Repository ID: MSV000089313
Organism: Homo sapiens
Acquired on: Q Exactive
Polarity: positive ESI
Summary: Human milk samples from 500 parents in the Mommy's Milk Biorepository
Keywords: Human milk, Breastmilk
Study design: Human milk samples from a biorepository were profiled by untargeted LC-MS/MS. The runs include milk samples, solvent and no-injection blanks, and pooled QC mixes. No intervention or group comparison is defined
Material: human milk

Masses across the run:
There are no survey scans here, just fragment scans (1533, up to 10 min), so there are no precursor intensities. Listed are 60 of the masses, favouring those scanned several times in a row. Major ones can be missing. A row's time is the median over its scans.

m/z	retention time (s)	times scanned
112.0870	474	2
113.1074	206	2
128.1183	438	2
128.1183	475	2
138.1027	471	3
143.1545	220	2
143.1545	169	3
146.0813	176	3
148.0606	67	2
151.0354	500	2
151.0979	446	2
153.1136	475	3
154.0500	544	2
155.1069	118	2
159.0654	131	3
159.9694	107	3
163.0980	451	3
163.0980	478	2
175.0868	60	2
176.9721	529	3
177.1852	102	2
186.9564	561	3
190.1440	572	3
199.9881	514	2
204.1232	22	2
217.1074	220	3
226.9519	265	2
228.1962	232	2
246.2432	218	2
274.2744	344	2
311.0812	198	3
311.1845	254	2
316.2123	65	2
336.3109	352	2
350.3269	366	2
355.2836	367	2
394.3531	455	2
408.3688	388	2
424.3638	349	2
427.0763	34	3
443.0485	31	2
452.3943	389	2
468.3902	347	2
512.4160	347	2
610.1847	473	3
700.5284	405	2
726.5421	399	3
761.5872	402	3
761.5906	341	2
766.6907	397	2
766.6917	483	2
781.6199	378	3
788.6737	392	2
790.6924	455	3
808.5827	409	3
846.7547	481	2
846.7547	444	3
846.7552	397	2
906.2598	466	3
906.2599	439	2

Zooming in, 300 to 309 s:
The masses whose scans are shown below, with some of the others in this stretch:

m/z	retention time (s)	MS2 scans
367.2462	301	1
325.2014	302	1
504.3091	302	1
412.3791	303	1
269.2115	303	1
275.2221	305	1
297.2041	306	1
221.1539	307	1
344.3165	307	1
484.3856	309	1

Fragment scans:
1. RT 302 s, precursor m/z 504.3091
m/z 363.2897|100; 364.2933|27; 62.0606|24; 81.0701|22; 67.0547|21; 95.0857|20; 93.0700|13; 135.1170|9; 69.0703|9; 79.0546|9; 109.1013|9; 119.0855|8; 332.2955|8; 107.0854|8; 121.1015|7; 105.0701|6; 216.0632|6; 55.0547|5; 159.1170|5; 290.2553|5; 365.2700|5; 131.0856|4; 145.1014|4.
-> [M+H]+ of LPE 20:3, C25H46NO7P (rule-based lipid annotation).
Peak assignments:
  m/z 55.0547 C4H7+
  m/z 62.0606 C2H8NO+
  m/z 67.0547 C5H7+
  m/z 69.0703 C5H9+
  m/z 79.0546 C6H7+
  m/z 81.0701 C6H9+
  m/z 93.0700 C7H9+
  m/z 95.0857 C7H11+
  m/z 105.0701 C8H9+
  m/z 107.0854 C8H11+
  m/z 109.1013 C8H13+
  m/z 119.0855 C9H11+
  m/z 121.1015 C9H13+
  m/z 131.0856 C10H11+
  m/z 135.1170 C10H15+
  m/z 145.1014 C11H13+
  m/z 159.1170 C12H15+
  m/z 216.0632 C5H15NO6P+
  m/z 332.2955 C22H38NO+
  m/z 363.2897 C23H39O3+
  m/z 365.2700 C22H37O4+

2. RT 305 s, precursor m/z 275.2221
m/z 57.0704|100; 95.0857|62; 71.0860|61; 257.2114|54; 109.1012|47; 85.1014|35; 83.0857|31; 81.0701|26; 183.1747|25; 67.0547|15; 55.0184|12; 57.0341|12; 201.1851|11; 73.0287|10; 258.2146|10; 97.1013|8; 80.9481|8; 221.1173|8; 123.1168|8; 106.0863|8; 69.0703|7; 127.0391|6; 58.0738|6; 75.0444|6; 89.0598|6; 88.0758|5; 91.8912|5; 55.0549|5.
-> [M+H]+ of MG 12:0, C15H30O4. Estimated probability 0.94.
Peak assignments:
  m/z 55.0184 C3H3O+
  m/z 55.0549 C4H7+
  m/z 57.0341 C3H5O+
  m/z 57.0704 C4H9+
  m/z 67.0547 C5H7+
  m/z 69.0703 C5H9+
  m/z 71.0860 C5H11+
  m/z 73.0287 C3H5O2+
  m/z 75.0444 C3H7O2+
  m/z 81.0701 C6H9+
  m/z 83.0857 C6H11+
  m/z 85.1014 C6H13+
  m/z 95.0857 C7H11+
  m/z 97.1013 C7H13+
  m/z 109.1012 C8H13+
  m/z 123.1168 C9H15+
  m/z 183.1747 C12H23O+ (loss of C3H8O3)
  m/z 201.1851 C12H25O2+ (loss of C3H6O2)
  m/z 257.2114 C15H29O3+ (loss of H2O)

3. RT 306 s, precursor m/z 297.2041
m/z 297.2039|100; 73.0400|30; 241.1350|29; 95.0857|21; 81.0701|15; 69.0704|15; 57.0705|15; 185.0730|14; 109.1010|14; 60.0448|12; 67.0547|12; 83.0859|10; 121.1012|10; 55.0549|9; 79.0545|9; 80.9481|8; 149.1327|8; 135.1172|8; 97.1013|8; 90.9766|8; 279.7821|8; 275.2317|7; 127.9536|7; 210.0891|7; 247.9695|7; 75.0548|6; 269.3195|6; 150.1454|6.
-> Comes out with scan 2, and the two masses fit one molecule, C15H30O4, as [M+H]+ there and [M+Na]+ here. That would make the ion C15H30NaO4+.

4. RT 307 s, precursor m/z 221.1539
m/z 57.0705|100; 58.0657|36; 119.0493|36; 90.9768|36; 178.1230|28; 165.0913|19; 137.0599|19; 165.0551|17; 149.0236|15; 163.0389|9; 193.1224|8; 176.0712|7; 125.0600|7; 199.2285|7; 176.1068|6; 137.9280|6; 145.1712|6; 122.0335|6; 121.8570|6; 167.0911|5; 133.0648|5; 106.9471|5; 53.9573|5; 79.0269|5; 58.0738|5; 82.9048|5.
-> Likely 2,6-Di-tert-butyl-1,4-benzoquinone, CC(C)(C)C1=CC(=O)C=C(C(C)(C)C)C1=O (C14H20O2, [M+H]+). A better scan would help confirm this. Estimated probability 0.75.
Peak assignments:
  m/z 57.0705 C4H9+ (piece *C(C)(C)C)
  m/z 119.0493 C8H7O+
  m/z 125.0600 C7H9O2+ (loss of C7H12)
  m/z 133.0648 C9H9O+ (loss of C5H12O)
  m/z 137.0599 C8H9O2+ (loss of C6H12)
  m/z 165.0913 C10H13O2+ (piece *C1=CC(=O)C=C(C(C)(C)C)C1=O)
  m/z 193.1224 C12H17O2+ (loss of C2H4)
Structure candidates for C14H20O2 [M+H]+, most likely first:
  2,6-Di-tert-butyl-1,4-benzoquinone, CC(C)(C)C1=CC(=O)C=C(C(C)(C)C)C1=O, p=0.75
  CC(C)(C)C1=CC(=O)C(C(C)(C)C)=CC1=O, p=0.08
  something else, p=0.17

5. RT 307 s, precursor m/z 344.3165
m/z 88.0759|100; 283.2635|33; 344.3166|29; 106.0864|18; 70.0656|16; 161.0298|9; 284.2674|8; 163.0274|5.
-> [M+H]+ of C20H41NO3; a weak lead is N,N-bis(2-hydroxyethyl)hexadecanamide, CCCCCCCCCCCCCCCC(=O)N(CCO)CCO or something close to it. Estimated probability 0.65. Class: Fatty Acyls.
Peak assignments:
  m/z 70.0656 C4H8N+
  m/z 88.0759 C4H10NO+
  m/z 106.0864 C4H12NO2+
  m/z 283.2635 C18H35O2+ (loss of C2H7NO)
  m/z 344.3166 precursor

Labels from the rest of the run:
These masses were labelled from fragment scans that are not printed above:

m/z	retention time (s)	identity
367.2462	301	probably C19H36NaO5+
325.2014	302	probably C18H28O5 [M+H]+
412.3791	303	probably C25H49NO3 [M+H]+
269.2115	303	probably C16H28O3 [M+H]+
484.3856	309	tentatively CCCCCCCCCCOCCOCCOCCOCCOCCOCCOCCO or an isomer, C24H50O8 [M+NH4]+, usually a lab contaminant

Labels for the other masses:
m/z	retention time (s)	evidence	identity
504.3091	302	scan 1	LPE 20:3, C25H46NO7P [M+H]+
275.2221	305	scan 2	MG 12:0, C15H30O4 [M+H]+
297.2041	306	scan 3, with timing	probably [M+Na]+ of the molecule that gives 275.2221 (MG 12:0)
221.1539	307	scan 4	likely 2,6-Di-tert-butyl-1,4-benzoquinone, C14H20O2 [M+H]+, usually a lab contaminant
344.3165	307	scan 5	tentatively N,N-bis(2-hydroxyethyl)hexadecanamide or an isomer, C20H41NO3 [M+H]+, usually a lab contaminant

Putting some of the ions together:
- At 305 s, 2 masses probably come from one molecule, MG 12:0 (C15H30O4): 275.2221 [M+H]+ and 297.2041 [M+Na]+.